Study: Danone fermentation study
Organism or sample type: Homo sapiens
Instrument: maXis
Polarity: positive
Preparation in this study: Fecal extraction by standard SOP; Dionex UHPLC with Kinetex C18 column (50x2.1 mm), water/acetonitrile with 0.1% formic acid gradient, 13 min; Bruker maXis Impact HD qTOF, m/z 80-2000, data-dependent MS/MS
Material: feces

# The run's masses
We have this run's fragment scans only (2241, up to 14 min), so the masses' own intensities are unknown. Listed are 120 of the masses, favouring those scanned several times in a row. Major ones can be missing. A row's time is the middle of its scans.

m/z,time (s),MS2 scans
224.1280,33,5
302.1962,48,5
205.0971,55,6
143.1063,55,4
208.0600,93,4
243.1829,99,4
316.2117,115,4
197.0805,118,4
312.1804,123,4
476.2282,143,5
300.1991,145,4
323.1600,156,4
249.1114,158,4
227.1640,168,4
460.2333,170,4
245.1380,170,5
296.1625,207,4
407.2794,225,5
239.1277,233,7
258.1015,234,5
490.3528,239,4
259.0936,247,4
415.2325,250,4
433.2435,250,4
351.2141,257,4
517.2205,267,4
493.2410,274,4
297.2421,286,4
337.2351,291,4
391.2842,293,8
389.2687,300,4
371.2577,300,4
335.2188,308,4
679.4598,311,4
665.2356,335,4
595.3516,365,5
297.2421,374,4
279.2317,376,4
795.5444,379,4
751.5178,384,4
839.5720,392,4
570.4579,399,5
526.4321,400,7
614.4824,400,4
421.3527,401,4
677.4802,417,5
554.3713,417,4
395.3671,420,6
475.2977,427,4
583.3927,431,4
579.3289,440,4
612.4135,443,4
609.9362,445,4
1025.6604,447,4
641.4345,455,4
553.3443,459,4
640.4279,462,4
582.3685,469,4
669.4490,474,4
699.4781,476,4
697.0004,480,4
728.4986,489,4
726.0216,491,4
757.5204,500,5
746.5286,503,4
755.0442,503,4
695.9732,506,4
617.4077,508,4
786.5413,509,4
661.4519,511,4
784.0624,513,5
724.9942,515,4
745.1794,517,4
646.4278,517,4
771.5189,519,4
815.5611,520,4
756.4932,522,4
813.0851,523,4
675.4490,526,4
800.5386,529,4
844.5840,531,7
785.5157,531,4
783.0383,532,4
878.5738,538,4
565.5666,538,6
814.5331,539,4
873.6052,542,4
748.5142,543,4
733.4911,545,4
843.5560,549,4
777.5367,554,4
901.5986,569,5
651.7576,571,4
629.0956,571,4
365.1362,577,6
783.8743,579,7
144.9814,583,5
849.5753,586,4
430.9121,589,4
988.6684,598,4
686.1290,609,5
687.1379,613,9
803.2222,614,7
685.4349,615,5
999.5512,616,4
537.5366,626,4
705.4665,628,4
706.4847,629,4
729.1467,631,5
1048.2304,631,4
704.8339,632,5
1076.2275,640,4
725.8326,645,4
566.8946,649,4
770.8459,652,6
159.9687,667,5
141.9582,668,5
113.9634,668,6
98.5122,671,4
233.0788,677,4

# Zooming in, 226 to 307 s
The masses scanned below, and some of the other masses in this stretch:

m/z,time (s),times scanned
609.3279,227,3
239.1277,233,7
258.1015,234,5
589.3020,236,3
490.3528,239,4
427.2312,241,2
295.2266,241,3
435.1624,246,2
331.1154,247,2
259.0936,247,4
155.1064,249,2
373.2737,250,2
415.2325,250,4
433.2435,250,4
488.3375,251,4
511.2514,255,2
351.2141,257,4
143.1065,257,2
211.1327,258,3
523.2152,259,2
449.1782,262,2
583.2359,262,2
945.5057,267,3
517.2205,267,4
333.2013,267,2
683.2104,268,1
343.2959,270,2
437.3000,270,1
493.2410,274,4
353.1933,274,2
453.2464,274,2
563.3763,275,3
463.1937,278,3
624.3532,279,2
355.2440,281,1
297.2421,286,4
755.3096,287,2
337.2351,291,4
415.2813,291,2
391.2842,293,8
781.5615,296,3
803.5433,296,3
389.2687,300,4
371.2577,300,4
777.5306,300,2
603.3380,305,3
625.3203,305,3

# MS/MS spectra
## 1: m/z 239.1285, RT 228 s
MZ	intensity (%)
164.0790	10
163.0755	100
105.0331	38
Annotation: Likely formula C13H18O4 ([M+H]+, ion C13H19O4+). Class: Benzene and substituted derivatives.
Peak assignments:
163.0755 = C10H11O2+ (loss of C3H8O2)
105.0331 = C7H5O+

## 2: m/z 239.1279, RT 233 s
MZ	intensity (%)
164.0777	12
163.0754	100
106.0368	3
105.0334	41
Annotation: Likely formula C13H18O4 ([M+H]+, ion C13H19O4+). Class: Benzene and substituted derivatives.
Peak assignments:
163.0754 = C10H11O2+ (loss of C3H8O2)
105.0334 = C7H5O+
Chance of each structure for C13H18O4 [M+H]+:
1-(2-hydroxypropoxy)propan-2-yl benzoate, CC(O)COCC(C)OC(=O)c1ccccc1 (0.19)
1-(1-hydroxypropan-2-yloxy)propan-2-yl benzoate, CC(CO)OCC(C)OC(=O)c1ccccc1 (0.09)
2-(2-hydroxypropoxy)propyl benzoate, CC(O)COC(C)COC(=O)c1ccccc1 (0.08)
3-(3-hydroxypropoxy)propyl benzoate, O=C(OCCCOCCCO)c1ccccc1 (0.06)
2-(1-hydroxypropan-2-yloxy)propyl benzoate, CC(CO)OC(C)COC(=O)c1ccccc1 (0.04)
not listed (0.54)

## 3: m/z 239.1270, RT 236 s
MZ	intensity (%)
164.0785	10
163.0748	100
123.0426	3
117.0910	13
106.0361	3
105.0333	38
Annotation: Likely formula C13H18O4 ([M+H]+, ion C13H19O4+). Class: Benzene and substituted derivatives.
Peak assignments:
163.0748 = C10H11O2+ (loss of C3H8O2)
117.0910 = C6H13O2+
105.0333 = C7H5O+

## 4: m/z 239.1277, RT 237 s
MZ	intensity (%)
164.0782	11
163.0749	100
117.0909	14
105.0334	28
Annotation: Likely formula C13H18O4 ([M+H]+, ion C13H19O4+). Class: Benzene and substituted derivatives.
Peak assignments:
163.0749 = C10H11O2+ (loss of C3H8O2)
117.0909 = C6H13O2+
105.0334 = C7H5O+

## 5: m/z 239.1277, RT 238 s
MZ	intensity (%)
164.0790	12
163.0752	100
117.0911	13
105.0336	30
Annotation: Likely formula C13H18O4 ([M+H]+, ion C13H19O4+). Class: Benzene and substituted derivatives.
Peak assignments:
163.0752 = C10H11O2+ (loss of C3H8O2)
117.0911 = C6H13O2+
105.0336 = C7H5O+

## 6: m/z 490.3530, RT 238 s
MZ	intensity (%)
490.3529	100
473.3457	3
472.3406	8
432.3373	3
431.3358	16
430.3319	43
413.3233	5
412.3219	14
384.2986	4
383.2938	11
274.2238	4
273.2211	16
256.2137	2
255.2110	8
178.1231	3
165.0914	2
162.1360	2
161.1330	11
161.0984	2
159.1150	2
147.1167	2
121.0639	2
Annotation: Likely formula C29H47NO5 ([M+H]+, ion C29H48NO5+). Class: Steroids and steroid derivatives.
Peak assignments:
490.3529 = precursor
472.3406 = C29H46NO4+ (loss of H2O)
430.3319 = C27H44NO3+ (loss of C2H4O2)
412.3219 = C27H42NO2+ (loss of C2H6O3)
383.2938 = C26H39O2+
273.2211 = C19H29O+
255.2110 = C19H27+
178.1231 = C11H16NO+
165.0914 = C10H13O2+
161.1330 = C12H17+
147.1167 = C11H15+
121.0639 = C8H9O+
Chance of each structure for C29H47NO5 [M+H]+:
CC(=O)OC1CC(CO)CNC12OC1CC3C4CCC5CC(O)CCC5(C)C4CCC3(C)C1C2C (in silico) (0.15)
CC(=O)OC1CCC2(C)C(CCC3C2CCC2(C)C3CC3OC4(NCC(CO)CC4O)C(C)C32)C1 (in silico) (0.03)
not listed (0.82)

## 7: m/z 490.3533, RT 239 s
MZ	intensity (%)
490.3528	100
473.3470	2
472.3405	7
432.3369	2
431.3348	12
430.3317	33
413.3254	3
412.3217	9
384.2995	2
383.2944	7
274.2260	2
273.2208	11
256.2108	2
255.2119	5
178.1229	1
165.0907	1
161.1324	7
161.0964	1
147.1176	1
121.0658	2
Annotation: Likely formula C29H47NO5 ([M+H]+, ion C29H48NO5+). Class: Steroids and steroid derivatives.
Peak assignments:
490.3528 = precursor
472.3405 = C29H46NO4+ (loss of H2O)
430.3317 = C27H44NO3+ (loss of C2H4O2)
412.3217 = C27H42NO2+ (loss of C2H6O3)
383.2944 = C26H39O2+
273.2208 = C19H29O+
161.1324 = C12H17+
Chance of each structure for C29H47NO5 [M+H]+:
CC(=O)OC1CC(CO)CNC12OC1CC3C4CCC5CC(O)CCC5(C)C4CCC3(C)C1C2C (in silico) (0.15)
CC(=O)OC1CCC2(C)C(CCC3C2CCC2(C)C3CC3OC4(NCC(CO)CC4O)C(C)C32)C1 (in silico) (0.03)
not listed (0.82)

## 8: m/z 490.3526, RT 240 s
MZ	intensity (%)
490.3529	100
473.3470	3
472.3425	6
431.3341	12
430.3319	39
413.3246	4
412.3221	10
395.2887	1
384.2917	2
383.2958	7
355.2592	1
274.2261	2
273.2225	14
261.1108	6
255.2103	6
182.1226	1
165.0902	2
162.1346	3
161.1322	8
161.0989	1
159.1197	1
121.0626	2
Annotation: Likely formula C29H47NO5 ([M+H]+, ion C29H48NO5+). Class: Steroids and steroid derivatives.
Peak assignments:
490.3529 = precursor
472.3425 = C29H46NO4+ (loss of H2O)
430.3319 = C27H44NO3+ (loss of C2H4O2)
412.3221 = C27H42NO2+ (loss of C2H6O3)
261.1108 = C15H17O4+
255.2103 = C19H27+
165.0902 = C10H13O2+
161.1322 = C12H17+
Chance of each structure for C29H47NO5 [M+H]+:
CC(=O)OC1CC(CO)CNC12OC1CC3C4CCC5CC(O)CCC5(C)C4CCC3(C)C1C2C (in silico) (0.15)
CC(=O)OC1CCC2(C)C(CCC3C2CCC2(C)C3CC3OC4(NCC(CO)CC4O)C(C)C32)C1 (in silico) (0.03)
not listed (0.82)

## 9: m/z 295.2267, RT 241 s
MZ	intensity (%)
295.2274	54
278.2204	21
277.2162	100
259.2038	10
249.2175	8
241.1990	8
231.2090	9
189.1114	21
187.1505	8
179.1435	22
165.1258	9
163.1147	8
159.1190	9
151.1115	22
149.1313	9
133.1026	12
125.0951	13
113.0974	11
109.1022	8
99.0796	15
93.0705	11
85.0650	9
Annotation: Composition C18H31O3+; not identified further.
Peak assignments:
295.2274 = precursor
277.2162 = C18H29O2+ (loss of H2O)
179.1435 = C12H19O+
151.1115 = C10H15O+
149.1313 = C11H17+
125.0951 = C8H13O+
99.0796 = C6H11O+
93.0705 = C7H9+
85.0650 = C5H9O+

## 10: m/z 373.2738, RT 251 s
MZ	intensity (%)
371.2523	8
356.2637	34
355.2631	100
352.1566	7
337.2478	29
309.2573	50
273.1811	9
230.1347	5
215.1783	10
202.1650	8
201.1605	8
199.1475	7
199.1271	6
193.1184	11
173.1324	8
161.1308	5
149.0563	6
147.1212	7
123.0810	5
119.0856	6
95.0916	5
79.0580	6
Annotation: Composition C24H37O3+; not identified further. Class: Steroids and steroid derivatives.
Peak assignments:
355.2631 = C24H35O2+ (loss of H2O)
309.2573 = C23H33+ (loss of CH2O2 + H2O)
215.1783 = C16H23+
199.1475 = C15H19+
173.1324 = C13H17+
123.0810 = C8H11O+
119.0856 = C9H11+

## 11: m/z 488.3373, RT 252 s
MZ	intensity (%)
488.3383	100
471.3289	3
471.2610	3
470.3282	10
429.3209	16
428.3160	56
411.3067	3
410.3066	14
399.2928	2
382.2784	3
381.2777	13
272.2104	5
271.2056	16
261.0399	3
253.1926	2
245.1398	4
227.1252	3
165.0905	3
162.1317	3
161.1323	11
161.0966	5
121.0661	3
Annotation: Likely formula C29H45NO5 ([M+H]+, ion C29H46NO5+). Class: Steroids and steroid derivatives.
Peak assignments:
488.3383 = precursor
428.3160 = C27H42NO3+ (loss of C2H4O2)
381.2777 = C26H37O2+
271.2056 = C19H27O+
165.0905 = C10H13O2+
161.1323 = C12H17+
161.0966 = C11H13O+

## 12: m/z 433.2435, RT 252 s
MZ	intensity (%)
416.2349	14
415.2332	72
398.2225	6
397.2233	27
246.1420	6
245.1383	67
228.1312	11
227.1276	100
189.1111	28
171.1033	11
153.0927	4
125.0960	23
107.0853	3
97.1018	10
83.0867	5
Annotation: Ion formula probably C21H37O9+.
Peak assignments:
415.2332 = C21H35O8+ (loss of H2O)
245.1383 = C12H21O5+
227.1276 = C12H19O4+
189.1111 = C9H17O4+
125.0960 = C8H13O+
97.1018 = C7H13+

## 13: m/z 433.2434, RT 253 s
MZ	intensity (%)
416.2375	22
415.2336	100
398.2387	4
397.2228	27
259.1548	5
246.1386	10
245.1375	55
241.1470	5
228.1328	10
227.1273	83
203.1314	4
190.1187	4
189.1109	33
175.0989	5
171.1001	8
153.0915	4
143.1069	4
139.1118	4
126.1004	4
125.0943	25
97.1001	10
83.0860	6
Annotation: Ion formula probably C21H37O9+.
Peak assignments:
415.2336 = C21H35O8+ (loss of H2O)
397.2228 = C21H33O7+ (loss of 2 H2O)
245.1375 = C12H21O5+
227.1273 = C12H19O4+
189.1109 = C9H17O4+
143.1069 = C8H15O2+
139.1118 = C9H15O+
97.1001 = C7H13+
83.0860 = C6H11+

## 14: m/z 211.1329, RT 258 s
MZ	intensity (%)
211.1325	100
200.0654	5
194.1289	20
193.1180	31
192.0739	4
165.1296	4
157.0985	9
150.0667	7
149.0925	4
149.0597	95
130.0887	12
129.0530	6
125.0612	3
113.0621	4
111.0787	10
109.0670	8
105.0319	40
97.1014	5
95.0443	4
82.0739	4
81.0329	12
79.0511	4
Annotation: Composition C12H19O3+; not identified further.
Peak assignments:
211.1325 = precursor
194.1289 = C12H18O2+•
149.0597 = C9H9O2+
97.1014 = C7H13+
81.0329 = C5H5O+

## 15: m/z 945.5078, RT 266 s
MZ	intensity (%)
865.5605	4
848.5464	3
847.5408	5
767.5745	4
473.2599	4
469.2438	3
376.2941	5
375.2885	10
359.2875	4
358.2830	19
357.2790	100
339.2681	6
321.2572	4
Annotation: Composition C48H81O14S2+; not identified further. Class: Steroids and steroid derivatives.
Peak assignments:
847.5408 = C48H79O10S+ (loss of H2O4S)
375.2885 = C24H39O3+
357.2790 = C24H37O2+
339.2681 = C24H35O+
Chance of each structure for C24H40O7S [2M+H]+:
Ursodeoxycholic acid 3-sulfate, CC(CCC(=O)O)C1CCC2C3C(O)CC4CC(OS(=O)(=O)O)CCC4(C)C3CCC12C (0.13)
CC(CCC(=O)O)C1CCC2C3CCC4CC(OS(=O)(=O)O)CCC4(C)C3CC(O)C12C (0.12)
deoxycholic acid 12-sulfate, CC(CCC(=O)O)C1CCC2C3CCC4CC(O)CCC4(C)C3CC(OS(=O)(=O)O)C12C (0.06)
Chenodeoxycholic acid sulfate, CC(CCC(=O)O)C1CCC2C3C(OS(=O)(=O)O)CC4CC(O)CCC4(C)C3CCC12C (0.04)
not listed (0.65)

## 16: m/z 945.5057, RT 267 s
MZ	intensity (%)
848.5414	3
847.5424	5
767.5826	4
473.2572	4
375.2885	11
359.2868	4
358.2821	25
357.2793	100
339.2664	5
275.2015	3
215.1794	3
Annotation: Composition C48H81O14S2+; not identified further. Class: Steroids and steroid derivatives.
Peak assignments:
375.2885 = C24H39O3+
357.2793 = C24H37O2+
339.2664 = C24H35O+
Chance of each structure for C24H40O7S [2M+H]+:
Ursodeoxycholic acid 3-sulfate, CC(CCC(=O)O)C1CCC2C3C(O)CC4CC(OS(=O)(=O)O)CCC4(C)C3CCC12C (0.13)
CC(CCC(=O)O)C1CCC2C3CCC4CC(OS(=O)(=O)O)CCC4(C)C3CC(O)C12C (0.12)
deoxycholic acid 12-sulfate, CC(CCC(=O)O)C1CCC2C3CCC4CC(O)CCC4(C)C3CC(OS(=O)(=O)O)C12C (0.06)
Chenodeoxycholic acid sulfate, CC(CCC(=O)O)C1CCC2C3C(OS(=O)(=O)O)CC4CC(O)CCC4(C)C3CCC12C (0.04)
not listed (0.65)

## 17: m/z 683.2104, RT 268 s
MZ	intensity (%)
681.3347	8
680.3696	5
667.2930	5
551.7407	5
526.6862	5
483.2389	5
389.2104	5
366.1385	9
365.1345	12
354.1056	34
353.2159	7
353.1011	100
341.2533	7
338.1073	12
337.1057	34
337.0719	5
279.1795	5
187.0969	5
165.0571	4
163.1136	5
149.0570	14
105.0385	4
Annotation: Ion formula probably C36H36NaO12+. This scan alone may not settle the call.
Peak assignments:
389.2104 = C26H29O3+
365.1345 = C20H22NaO5+
353.1011 = C20H17O6+
337.1057 = C20H17O5+
337.0719 = C10H18NaO11+
187.0969 = C9H15O4+
149.0570 = C7H10NaO2+

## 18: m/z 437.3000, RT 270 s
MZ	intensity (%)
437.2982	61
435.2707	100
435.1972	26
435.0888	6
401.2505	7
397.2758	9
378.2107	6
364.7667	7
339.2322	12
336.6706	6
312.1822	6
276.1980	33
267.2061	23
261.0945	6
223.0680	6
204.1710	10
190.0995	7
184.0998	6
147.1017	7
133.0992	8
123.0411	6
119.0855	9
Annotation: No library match. No formula scored well. Small ions: 147.1017 C7H15O3+, 119.0855 C9H11+.

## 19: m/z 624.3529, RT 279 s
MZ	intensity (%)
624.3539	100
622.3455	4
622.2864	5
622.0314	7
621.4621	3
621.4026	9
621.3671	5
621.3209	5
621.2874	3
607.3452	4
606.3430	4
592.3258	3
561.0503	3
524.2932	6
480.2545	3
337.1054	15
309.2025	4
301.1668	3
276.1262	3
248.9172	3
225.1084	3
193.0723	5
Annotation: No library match. No formula scored well. Neutral losses: H2O to 606.3430, CH4O to 592.3258.

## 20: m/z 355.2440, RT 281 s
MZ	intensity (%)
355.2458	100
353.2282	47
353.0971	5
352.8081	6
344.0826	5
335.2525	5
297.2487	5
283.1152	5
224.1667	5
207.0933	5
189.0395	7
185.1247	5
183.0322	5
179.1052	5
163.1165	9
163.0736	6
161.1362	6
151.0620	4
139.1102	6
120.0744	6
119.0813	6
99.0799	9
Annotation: Ion formula probably C18H36NaO5+. Another ion of the same compound would help confirm this.

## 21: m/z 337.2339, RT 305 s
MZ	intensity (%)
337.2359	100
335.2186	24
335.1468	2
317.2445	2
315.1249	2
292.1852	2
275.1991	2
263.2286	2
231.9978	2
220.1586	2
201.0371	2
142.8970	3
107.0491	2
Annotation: Ion formula probably C18H34NaO4+. This scan alone may not settle the call.

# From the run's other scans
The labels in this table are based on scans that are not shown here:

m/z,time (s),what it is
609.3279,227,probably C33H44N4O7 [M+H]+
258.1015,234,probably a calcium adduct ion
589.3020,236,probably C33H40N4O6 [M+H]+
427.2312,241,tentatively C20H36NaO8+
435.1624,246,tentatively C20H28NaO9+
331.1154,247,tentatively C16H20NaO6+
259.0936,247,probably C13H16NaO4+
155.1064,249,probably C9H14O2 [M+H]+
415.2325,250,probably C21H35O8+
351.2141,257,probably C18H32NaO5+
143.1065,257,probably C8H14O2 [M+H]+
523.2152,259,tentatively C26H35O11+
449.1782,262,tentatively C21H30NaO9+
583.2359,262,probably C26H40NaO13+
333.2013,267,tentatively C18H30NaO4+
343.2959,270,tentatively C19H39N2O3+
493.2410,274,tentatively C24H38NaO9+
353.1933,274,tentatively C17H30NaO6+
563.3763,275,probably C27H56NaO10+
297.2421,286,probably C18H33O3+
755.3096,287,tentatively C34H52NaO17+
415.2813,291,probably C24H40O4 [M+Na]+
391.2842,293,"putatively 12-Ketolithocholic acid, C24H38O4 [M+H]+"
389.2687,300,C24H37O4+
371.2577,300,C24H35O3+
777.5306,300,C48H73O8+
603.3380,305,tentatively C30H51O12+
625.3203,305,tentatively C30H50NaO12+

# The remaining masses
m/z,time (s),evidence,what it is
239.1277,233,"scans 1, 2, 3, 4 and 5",probably C13H18O4 [M+H]+
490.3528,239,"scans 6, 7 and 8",probably C29H47NO5 [M+H]+
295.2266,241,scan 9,C18H31O3+
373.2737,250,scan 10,C24H37O3+
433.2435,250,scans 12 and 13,tentatively C21H37O9+
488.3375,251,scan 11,probably C29H45NO5 [M+H]+
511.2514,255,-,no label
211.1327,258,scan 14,C12H19O3+
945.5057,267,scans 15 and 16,C48H81O14S2+
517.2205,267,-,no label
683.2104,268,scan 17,tentatively C36H36NaO12+
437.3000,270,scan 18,no label
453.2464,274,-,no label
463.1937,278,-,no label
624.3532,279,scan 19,no label
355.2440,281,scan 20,tentatively C18H36NaO5+
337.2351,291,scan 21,tentatively C18H34NaO4+
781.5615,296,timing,probably [2M+H]+ of the molecule that gives 391.2842 (putatively 12-Ketolithocholic acid)
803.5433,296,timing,probably [2M+Na]+ of the molecule that gives 391.2842 (putatively 12-Ketolithocholic acid)

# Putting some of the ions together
- At 293 s, 3 masses probably come from one molecule, putatively 12-Ketolithocholic acid (C24H38O4): 391.2842 [M+H]+, 781.5615 [2M+H]+ and 803.5433 [2M+Na]+.